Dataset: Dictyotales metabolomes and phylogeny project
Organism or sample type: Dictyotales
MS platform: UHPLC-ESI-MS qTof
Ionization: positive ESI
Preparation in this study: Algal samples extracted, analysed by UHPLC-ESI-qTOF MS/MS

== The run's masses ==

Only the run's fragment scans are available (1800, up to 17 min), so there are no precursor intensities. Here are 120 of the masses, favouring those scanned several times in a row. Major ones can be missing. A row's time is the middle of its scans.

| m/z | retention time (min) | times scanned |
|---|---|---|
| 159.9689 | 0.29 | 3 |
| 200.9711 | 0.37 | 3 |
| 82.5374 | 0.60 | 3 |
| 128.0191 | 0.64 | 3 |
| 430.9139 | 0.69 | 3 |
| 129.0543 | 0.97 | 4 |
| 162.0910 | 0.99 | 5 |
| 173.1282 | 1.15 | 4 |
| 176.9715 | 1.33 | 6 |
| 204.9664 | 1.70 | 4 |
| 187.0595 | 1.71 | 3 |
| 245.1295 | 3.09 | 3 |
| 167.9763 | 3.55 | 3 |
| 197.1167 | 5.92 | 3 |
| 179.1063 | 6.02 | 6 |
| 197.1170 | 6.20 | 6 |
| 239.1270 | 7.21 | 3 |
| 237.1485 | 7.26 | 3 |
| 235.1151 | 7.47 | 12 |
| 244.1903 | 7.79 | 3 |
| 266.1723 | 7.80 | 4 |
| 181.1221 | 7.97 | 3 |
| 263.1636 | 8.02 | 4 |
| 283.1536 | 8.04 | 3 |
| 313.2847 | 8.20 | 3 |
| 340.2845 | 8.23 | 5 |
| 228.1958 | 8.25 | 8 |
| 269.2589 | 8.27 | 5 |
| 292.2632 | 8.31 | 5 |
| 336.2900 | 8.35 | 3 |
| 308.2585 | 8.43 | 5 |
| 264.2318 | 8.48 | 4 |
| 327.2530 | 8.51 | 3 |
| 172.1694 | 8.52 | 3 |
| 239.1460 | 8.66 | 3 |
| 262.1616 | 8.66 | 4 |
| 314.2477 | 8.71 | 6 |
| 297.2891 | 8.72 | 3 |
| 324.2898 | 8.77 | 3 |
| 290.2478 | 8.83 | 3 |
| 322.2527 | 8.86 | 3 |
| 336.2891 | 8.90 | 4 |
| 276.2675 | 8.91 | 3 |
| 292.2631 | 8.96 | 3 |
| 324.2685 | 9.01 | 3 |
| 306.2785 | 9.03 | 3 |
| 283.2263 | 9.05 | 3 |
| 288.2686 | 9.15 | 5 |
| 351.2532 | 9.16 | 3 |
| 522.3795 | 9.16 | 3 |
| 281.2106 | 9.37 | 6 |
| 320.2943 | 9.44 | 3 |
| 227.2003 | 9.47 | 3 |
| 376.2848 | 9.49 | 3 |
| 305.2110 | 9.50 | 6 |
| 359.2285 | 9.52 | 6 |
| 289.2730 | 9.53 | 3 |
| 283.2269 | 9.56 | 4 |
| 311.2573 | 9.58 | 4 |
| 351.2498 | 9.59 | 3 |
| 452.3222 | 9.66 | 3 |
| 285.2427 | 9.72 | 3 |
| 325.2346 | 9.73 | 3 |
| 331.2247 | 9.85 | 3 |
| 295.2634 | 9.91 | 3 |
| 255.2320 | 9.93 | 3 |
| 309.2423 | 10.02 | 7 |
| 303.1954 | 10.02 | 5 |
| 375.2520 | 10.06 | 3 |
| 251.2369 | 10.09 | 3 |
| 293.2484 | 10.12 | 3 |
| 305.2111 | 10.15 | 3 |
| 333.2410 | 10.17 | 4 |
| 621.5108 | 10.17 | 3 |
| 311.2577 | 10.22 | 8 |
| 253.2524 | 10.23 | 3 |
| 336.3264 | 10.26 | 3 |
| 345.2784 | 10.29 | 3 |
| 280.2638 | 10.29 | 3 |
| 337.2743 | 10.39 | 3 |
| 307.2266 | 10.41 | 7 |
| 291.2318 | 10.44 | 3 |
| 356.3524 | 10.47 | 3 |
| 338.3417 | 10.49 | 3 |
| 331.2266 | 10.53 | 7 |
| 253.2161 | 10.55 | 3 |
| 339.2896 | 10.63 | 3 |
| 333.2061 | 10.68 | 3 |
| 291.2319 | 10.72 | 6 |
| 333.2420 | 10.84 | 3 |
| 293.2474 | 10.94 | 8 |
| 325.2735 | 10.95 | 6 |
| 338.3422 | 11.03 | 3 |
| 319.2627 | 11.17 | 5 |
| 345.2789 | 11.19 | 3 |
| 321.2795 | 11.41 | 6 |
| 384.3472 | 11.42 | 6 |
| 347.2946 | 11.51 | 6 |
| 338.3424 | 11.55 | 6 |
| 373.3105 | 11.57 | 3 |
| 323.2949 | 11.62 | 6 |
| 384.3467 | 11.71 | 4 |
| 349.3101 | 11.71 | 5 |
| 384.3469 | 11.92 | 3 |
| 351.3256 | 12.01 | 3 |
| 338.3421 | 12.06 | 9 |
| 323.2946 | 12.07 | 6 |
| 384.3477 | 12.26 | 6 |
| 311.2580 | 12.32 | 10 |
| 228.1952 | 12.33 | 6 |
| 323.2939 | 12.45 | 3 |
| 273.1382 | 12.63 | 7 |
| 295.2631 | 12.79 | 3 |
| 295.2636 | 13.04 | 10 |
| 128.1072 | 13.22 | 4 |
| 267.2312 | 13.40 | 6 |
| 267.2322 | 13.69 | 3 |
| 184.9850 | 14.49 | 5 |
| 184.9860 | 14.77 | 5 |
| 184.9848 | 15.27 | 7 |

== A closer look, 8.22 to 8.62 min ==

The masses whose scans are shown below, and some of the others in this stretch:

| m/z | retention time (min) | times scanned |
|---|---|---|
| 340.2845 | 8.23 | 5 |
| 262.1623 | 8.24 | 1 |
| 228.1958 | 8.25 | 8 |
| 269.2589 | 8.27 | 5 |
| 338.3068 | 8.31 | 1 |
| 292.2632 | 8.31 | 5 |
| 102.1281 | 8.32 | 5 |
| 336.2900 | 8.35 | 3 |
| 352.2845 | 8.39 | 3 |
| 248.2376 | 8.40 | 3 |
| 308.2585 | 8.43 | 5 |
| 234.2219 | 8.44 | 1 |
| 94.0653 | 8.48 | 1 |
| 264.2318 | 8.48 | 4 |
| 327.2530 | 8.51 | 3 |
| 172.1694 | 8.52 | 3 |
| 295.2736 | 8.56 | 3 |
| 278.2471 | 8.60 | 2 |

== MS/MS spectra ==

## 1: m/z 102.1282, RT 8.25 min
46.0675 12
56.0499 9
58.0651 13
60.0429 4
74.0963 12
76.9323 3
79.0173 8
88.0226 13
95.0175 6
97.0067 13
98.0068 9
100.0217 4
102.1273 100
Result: Composition C6H16N+; not identified further. This scan alone may not settle the call.

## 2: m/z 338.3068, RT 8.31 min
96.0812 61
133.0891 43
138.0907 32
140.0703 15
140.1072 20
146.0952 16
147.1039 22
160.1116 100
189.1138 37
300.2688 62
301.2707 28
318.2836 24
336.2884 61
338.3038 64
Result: Fragments with one fitting formula: 140.1072 C8H14NO+, 96.0812 C6H10N+.

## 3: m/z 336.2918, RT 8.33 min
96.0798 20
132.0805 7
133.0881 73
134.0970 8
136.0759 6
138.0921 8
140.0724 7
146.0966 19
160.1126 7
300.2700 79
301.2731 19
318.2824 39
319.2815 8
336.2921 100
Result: Neutral losses: H2O to 318.2824, 2 H2O to 300.2700. Fragments with one fitting formula: 138.0921 C8H12NO+, 136.0759 C8H10NO+, 134.0970 C9H12N+, 132.0805 C9H10N+, 96.0798 C6H10N+.

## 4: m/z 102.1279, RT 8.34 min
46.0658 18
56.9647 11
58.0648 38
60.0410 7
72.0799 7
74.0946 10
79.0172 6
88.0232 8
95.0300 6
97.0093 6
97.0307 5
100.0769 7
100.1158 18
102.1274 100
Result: [M+H]+ of C6H15N; best candidate, uncertain: Triethylamine, CCN(CC)CC.

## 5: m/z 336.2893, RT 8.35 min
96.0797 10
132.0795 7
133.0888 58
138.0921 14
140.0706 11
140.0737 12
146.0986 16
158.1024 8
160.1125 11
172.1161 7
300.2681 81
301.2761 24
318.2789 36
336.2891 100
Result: C21H38NO2+; most likely C21H37NO2 as [M+H]+. No structure assigned.
Peak assignments: 138.0921 = C8H12NO+ (C13H26O lost); 140.0706 = C7H10NO2+ (C14H28 lost); 160.1125 = C11H14N+; 300.2681 = C21H34N+ (2 H2O lost); 301.2761 = C21H35N+•; 318.2789 = C21H36NO+ (H2O lost); 336.2891 = C21H38NO2+ (precursor)

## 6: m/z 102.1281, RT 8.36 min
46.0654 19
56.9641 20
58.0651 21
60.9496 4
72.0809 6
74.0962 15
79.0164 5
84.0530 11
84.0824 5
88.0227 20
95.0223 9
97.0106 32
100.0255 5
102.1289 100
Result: Composition C6H16N+; not identified further.

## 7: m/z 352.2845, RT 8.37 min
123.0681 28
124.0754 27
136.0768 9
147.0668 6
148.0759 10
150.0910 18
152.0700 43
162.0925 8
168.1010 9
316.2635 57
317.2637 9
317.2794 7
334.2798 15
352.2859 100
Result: Tentative composition C21H38NO3+.
Peak assignments: 123.0681 = C7H9NO+•; 124.0754 = C7H10NO+; 148.0759 = C9H10NO+; 150.0910 = C9H12NO+; 152.0700 = C8H10NO2+; 168.1010 = C9H14NO2+ (C12H24O lost); 316.2635 = C21H34NO+ (2 H2O lost); 352.2859 = C21H38NO3+ (precursor)

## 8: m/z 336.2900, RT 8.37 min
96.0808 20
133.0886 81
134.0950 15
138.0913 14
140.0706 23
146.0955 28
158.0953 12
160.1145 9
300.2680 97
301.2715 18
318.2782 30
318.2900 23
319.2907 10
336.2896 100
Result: C21H38NO2+; most likely C21H37NO2 as [M+H]+. No structure assigned.
Peak assignments: 96.0808 = C6H10N+; 138.0913 = C8H12NO+ (C13H26O lost); 140.0706 = C7H10NO2+ (C14H28 lost); 146.0955 = C10H12N+; 300.2680 = C21H34N+ (2 H2O lost); 318.2782 = C21H36NO+ (H2O lost); 336.2896 = C21H38NO2+ (precursor)

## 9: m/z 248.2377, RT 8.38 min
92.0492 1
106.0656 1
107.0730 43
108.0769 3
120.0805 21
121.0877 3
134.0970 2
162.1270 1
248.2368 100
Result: Tentative composition C17H30N+.
Peak assignments: 107.0730 = C7H9N+•; 120.0805 = C8H10N+ (C9H20 lost); 134.0970 = C9H12N+ (C8H18 lost); 248.2368 = C17H30N+ (precursor)

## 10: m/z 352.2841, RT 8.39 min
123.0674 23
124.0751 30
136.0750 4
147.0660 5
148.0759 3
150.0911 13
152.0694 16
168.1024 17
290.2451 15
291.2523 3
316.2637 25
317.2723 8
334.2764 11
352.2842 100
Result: Tentative composition C21H38NO3+.
Peak assignments: 123.0674 = C7H9NO+•; 124.0751 = C7H10NO+; 136.0750 = C8H10NO+; 148.0759 = C9H10NO+; 150.0911 = C9H12NO+; 168.1024 = C9H14NO2+ (C12H24O lost); 316.2637 = C21H34NO+ (2 H2O lost); 317.2723 = C21H35NO+•; 352.2842 = C21H38NO3+ (precursor)

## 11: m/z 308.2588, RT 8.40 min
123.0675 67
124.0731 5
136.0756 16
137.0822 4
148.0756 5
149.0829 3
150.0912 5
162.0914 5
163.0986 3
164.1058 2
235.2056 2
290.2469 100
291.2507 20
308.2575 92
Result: C19H34NO2+; most likely C19H33NO2 as [M+H]+. No structure assigned.
Peak assignments: 123.0675 = C7H9NO+•; 136.0756 = C8H10NO+ (C11H24O lost); 148.0756 = C9H10NO+; 150.0912 = C9H12NO+ (C10H22O lost); 162.0914 = C10H12NO+; 290.2469 = C19H32NO+ (H2O lost); 308.2575 = C19H34NO2+ (precursor)

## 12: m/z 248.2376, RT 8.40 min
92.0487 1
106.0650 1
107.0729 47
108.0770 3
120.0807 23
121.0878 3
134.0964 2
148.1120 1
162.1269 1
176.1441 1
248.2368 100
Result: Tentative composition C17H30N+.
Peak assignments: 107.0729 = C7H9N+•; 120.0807 = C8H10N+ (C9H20 lost); 134.0964 = C9H12N+ (C8H18 lost); 248.2368 = C17H30N+ (precursor)

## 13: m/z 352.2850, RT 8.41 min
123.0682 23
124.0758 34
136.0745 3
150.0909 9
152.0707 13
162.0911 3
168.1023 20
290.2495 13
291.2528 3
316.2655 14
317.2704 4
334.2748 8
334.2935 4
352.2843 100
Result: Tentative composition C21H38NO3+.
Peak assignments: 123.0682 = C7H9NO+•; 124.0758 = C7H10NO+; 150.0909 = C9H12NO+; 152.0707 = C8H10NO2+; 162.0911 = C10H12NO+; 168.1023 = C9H14NO2+ (C12H24O lost); 334.2748 = C21H36NO2+ (H2O lost); 352.2843 = C21H38NO3+ (precursor)

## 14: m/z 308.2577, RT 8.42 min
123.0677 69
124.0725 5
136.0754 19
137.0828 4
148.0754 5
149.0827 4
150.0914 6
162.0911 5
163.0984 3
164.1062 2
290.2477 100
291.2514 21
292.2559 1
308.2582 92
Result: C19H34NO2+; most likely C19H33NO2 as [M+H]+. No structure assigned.
Peak assignments: 123.0677 = C7H9NO+•; 136.0754 = C8H10NO+ (C11H24O lost); 148.0754 = C9H10NO+; 150.0914 = C9H12NO+ (C10H22O lost); 162.0911 = C10H12NO+; 290.2477 = C19H32NO+ (H2O lost); 308.2582 = C19H34NO2+ (precursor)

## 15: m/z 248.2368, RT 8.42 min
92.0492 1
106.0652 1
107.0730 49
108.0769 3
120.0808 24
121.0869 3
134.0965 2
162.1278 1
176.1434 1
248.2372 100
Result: Tentative composition C17H30N+. Likely class: Pyridines and derivatives.
Peak assignments: 107.0730 = C7H9N+•; 120.0808 = C8H10N+ (C9H20 lost); 134.0965 = C9H12N+ (C8H18 lost); 248.2372 = C17H30N+ (precursor)

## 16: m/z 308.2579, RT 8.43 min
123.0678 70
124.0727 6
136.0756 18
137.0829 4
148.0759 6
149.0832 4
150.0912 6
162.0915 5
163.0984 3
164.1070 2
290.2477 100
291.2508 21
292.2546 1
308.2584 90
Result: C19H34NO2+; most likely C19H33NO2 as [M+H]+. No structure assigned.
Peak assignments: 123.0678 = C7H9NO+•; 136.0756 = C8H10NO+ (C11H24O lost); 148.0759 = C9H10NO+; 150.0912 = C9H12NO+ (C10H22O lost); 162.0915 = C10H12NO+; 290.2477 = C19H32NO+ (H2O lost); 308.2584 = C19H34NO2+ (precursor)

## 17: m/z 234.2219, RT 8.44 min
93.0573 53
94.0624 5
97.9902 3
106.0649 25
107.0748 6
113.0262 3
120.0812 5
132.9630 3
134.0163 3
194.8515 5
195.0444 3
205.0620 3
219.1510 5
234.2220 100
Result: C16H28N+; most likely C16H27N as [M+H]+. No structure assigned. Likely class: Pyridines and derivatives.
Peak assignments: 93.0573 = C6H7N+•; 106.0649 = C7H8N+ (C9H20 lost); 120.0812 = C8H10N+ (C8H18 lost); 234.2220 = C16H28N+ (precursor)
Ranked candidates for C16H27N [M+H]+: 0.20 4-undecylpyridine, CCCCCCCCCCCc1ccncc1; 0.04 2-undecylpyridine, CCCCCCCCCCCc1ccccn1; 0.03 4-(5-propyloctyl)pyridine, CCCC(CCC)CCCCc1ccncc1; 0.73 not listed

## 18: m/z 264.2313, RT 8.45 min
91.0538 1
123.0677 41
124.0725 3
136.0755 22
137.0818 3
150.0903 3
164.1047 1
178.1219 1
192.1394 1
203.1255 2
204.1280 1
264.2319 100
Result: C17H30NO+; most likely C17H29NO as [M+H]+. No structure assigned.
Peak assignments: 123.0677 = C7H9NO+•; 136.0755 = C8H10NO+ (C9H20 lost); 264.2319 = C17H30NO+ (precursor)
Ranked candidates for C17H29NO [M+H]+: 0.06 CCCCCCCCCCCc1nc(C)ccc1O (in silico); 0.05 CCCCCCCCCCCc1ccc(O)c(C)n1 (in silico); 0.89 not listed

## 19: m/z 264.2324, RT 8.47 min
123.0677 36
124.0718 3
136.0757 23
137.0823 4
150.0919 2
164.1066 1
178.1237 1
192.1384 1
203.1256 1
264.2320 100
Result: C17H30NO+; most likely C17H29NO as [M+H]+. No structure assigned.
Peak assignments: 123.0677 = C7H9NO+•; 136.0757 = C8H10NO+ (C9H20 lost); 150.0919 = C9H12NO+ (C8H18 lost); 264.2320 = C17H30NO+ (precursor)
Ranked candidates for C17H29NO [M+H]+: 0.06 CCCCCCCCCCCc1nc(C)ccc1O (in silico); 0.05 CCCCCCCCCCCc1ccc(O)c(C)n1 (in silico); 0.89 not listed

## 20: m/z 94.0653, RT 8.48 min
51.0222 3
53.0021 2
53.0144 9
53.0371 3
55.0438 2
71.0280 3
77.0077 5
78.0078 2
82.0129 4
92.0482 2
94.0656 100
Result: Composition C6H8N+; not identified further. This scan alone may not settle the call.

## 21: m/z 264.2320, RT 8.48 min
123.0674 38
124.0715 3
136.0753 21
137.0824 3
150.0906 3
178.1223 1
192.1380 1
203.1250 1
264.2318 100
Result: C17H30NO+; most likely C17H29NO as [M+H]+. No structure assigned.
Peak assignments: 123.0674 = C7H9NO+•; 136.0753 = C8H10NO+ (C9H20 lost); 150.0906 = C9H12NO+ (C8H18 lost); 264.2318 = C17H30NO+ (precursor)
Ranked candidates for C17H29NO [M+H]+: 0.06 CCCCCCCCCCCc1nc(C)ccc1O (in silico); 0.05 CCCCCCCCCCCc1ccc(O)c(C)n1 (in silico); 0.89 not listed

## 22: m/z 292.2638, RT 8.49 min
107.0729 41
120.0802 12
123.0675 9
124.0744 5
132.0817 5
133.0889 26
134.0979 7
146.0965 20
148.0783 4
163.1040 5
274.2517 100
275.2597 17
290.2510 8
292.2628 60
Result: C19H34NO+; most likely C19H33NO as [M+H]+. No structure assigned. Likely class: Pyridines and derivatives.
Peak assignments: 107.0729 = C7H9N+•; 120.0802 = C8H10N+ (C11H24O lost); 132.0817 = C9H10N+; 146.0965 = C10H12N+; 274.2517 = C19H32N+ (H2O lost); 275.2597 = C19H33N+•; 292.2628 = C19H34NO+ (precursor)

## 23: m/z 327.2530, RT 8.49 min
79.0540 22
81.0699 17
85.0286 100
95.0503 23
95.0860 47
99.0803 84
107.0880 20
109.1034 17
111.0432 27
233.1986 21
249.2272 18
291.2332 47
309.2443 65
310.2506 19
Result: C19H35O4+; most likely C19H34O4 as [M+H]+. No structure assigned.
Peak assignments: 79.0540 = C6H7+; 81.0699 = C6H9+; 85.0286 = C4H5O2+; 95.0860 = C7H11+; 99.0803 = C6H11O+; 111.0432 = C6H7O2+; 291.2332 = C19H31O2+ (2 H2O lost)

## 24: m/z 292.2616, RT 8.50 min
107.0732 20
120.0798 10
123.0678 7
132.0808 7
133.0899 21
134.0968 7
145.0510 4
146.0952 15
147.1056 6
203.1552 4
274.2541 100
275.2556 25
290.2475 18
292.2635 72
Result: C19H34NO+; most likely C19H33NO as [M+H]+. No structure assigned.
Peak assignments: 107.0732 = C7H9N+•; 120.0798 = C8H10N+ (C11H24O lost); 132.0808 = C9H10N+; 134.0968 = C9H12N+ (C10H22O lost); 274.2541 = C19H32N+ (H2O lost); 292.2635 = C19H34NO+ (precursor)

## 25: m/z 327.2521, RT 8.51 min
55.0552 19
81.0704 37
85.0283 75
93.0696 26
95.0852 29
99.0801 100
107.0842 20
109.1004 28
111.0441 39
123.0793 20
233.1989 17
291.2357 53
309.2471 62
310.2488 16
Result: Composition C19H35O4+; not identified further.
Peak assignments: 55.0552 = C4H7+; 81.0704 = C6H9+; 85.0283 = C4H5O2+; 93.0696 = C7H9+; 95.0852 = C7H11+; 99.0801 = C6H11O+; 109.1004 = C8H13+; 111.0441 = C6H7O2+

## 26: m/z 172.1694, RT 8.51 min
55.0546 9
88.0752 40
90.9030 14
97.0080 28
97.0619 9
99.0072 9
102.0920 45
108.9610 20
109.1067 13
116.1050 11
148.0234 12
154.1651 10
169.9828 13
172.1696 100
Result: C10H22NO+; most likely C10H21NO as [M+H]+. No structure assigned.

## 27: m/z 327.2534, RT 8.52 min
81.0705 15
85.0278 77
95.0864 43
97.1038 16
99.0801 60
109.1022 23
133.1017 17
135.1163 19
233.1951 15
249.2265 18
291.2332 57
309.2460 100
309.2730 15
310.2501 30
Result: C19H35O4+; most likely C19H34O4 as [M+H]+. No structure assigned.
Peak assignments: 81.0705 = C6H9+; 85.0278 = C4H5O2+; 95.0864 = C7H11+; 99.0801 = C6H11O+; 109.1022 = C8H13+; 133.1017 = C10H13+; 135.1163 = C10H15+ (C9H20O4 lost); 291.2332 = C19H31O2+ (2 H2O lost)

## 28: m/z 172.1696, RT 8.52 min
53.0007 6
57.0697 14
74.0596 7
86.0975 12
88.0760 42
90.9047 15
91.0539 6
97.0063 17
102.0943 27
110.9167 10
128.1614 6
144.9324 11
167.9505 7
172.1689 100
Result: C10H22NO+; most likely C10H21NO as [M+H]+. No structure assigned.

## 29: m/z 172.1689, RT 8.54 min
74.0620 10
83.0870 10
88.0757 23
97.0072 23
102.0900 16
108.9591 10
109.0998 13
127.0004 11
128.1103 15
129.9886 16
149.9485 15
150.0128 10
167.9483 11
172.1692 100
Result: Tentative composition C10H22NO+.

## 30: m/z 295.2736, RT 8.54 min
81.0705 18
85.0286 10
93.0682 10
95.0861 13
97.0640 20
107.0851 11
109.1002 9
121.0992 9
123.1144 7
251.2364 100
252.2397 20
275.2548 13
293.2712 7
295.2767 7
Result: Tentative composition C18H35N2O+.
Peak assignments: 81.0705 = C6H9+; 95.0861 = C7H11+; 97.0640 = C6H9O+ (C12H26N2 lost); 107.0851 = C8H11+ (C10H24N2O lost); 109.1002 = C8H13+ (C10H22N2O lost); 251.2364 = C17H31O+ (CH4N2 lost); 295.2767 = C18H35N2O+ (precursor)

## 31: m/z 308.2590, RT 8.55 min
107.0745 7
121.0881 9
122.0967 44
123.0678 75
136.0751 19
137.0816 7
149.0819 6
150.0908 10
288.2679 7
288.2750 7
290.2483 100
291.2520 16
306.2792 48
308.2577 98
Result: C19H34NO2+; most likely C19H33NO2 as [M+H]+. No structure assigned.
Peak assignments: 122.0967 = C8H12N+ (C11H22O2 lost); 123.0678 = C7H9NO+•; 136.0751 = C8H10NO+ (C11H24O lost); 150.0908 = C9H12NO+ (C10H22O lost); 290.2483 = C19H32NO+ (H2O lost); 308.2577 = C19H34NO2+ (precursor)

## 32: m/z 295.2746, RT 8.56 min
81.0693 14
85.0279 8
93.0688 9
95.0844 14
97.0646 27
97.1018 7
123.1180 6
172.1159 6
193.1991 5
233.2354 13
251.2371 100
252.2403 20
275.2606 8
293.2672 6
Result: Ranked ion formulas (unconfirmed): C18H35N2O+, score 0.20. Fragments with one fitting formula: 97.1018 C7H13+, 85.0279 C4H5O2+, 81.0693 C6H9+.

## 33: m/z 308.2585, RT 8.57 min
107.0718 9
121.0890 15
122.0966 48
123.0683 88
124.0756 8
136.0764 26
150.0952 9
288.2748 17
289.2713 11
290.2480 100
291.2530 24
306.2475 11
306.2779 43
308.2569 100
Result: Composition C19H34NO2+; not identified further.
Peak assignments: 121.0890 = C8H11N+•; 122.0966 = C8H12N+ (C11H22O2 lost); 123.0683 = C7H9NO+•; 124.0756 = C7H10NO+ (C12H24O lost); 136.0764 = C8H10NO+ (C11H24O lost); 290.2480 = C19H32NO+ (H2O lost); 308.2569 = C19H34NO2+ (precursor)

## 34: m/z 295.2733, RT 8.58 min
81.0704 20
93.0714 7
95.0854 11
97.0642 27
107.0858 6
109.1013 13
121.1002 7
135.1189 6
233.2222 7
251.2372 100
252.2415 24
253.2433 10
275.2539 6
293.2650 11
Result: Tentative composition C18H35N2O+. Another ion of the same compound would help confirm this.
Peak assignments: 81.0704 = C6H9+; 95.0854 = C7H11+; 97.0642 = C6H9O+ (C12H26N2 lost); 107.0858 = C8H11+ (C10H24N2O lost); 109.1013 = C8H13+ (C10H22N2O lost); 121.1002 = C9H13+ (C9H22N2O lost); 251.2372 = C17H31O+ (CH4N2 lost)

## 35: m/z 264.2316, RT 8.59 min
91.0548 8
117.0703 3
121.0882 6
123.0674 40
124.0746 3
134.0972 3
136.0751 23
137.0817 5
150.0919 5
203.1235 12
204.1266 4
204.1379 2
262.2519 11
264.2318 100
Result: C17H30NO+; most likely C17H29NO as [M+H]+. No structure assigned.
Peak assignments: 91.0548 = C7H7+ (C10H23NO lost); 117.0703 = C9H9+; 121.0882 = C8H11N+•; 123.0674 = C7H9NO+•; 134.0972 = C9H12N+ (C8H18O lost); 136.0751 = C8H10NO+ (C9H20 lost); 150.0919 = C9H12NO+ (C8H18 lost); 264.2318 = C17H30NO+ (precursor)
Ranked candidates for C17H29NO [M+H]+: 0.06 CCCCCCCCCCCc1nc(C)ccc1O (in silico); 0.05 CCCCCCCCCCCc1ccc(O)c(C)n1 (in silico); 0.89 not listed

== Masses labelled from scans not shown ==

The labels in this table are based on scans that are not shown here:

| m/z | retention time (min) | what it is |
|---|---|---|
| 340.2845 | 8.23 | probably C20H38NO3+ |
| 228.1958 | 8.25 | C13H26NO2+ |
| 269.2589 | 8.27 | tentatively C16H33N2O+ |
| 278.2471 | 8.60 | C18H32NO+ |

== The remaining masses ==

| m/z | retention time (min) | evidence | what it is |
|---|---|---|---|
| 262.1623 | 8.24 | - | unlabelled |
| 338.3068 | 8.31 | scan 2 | unlabelled |
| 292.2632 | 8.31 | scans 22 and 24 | probably C19H33NO [M+H]+ |
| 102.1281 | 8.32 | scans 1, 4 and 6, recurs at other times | tentatively Triethylamine, C6H15N [M+H]+, usually a lab contaminant (perhaps background, or a peak's tail) |
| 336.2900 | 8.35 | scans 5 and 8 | probably C21H37NO2 [M+H]+ |
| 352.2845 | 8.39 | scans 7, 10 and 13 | tentatively C21H38NO3+ |
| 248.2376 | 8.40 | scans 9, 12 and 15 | tentatively C17H30N+ |
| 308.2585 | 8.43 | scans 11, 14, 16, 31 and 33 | probably C19H33NO2 [M+H]+ |
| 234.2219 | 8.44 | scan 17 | probably C16H27N [M+H]+ |
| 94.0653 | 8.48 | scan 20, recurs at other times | probably C6H8N+ (perhaps background, or a peak's tail) |
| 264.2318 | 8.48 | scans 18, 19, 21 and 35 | probably C17H29NO [M+H]+ |
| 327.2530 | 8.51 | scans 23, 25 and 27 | probably C19H34O4 [M+H]+ |
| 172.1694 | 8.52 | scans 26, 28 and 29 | probably C10H21NO [M+H]+ |
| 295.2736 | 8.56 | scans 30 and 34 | tentatively C18H35N2O+ |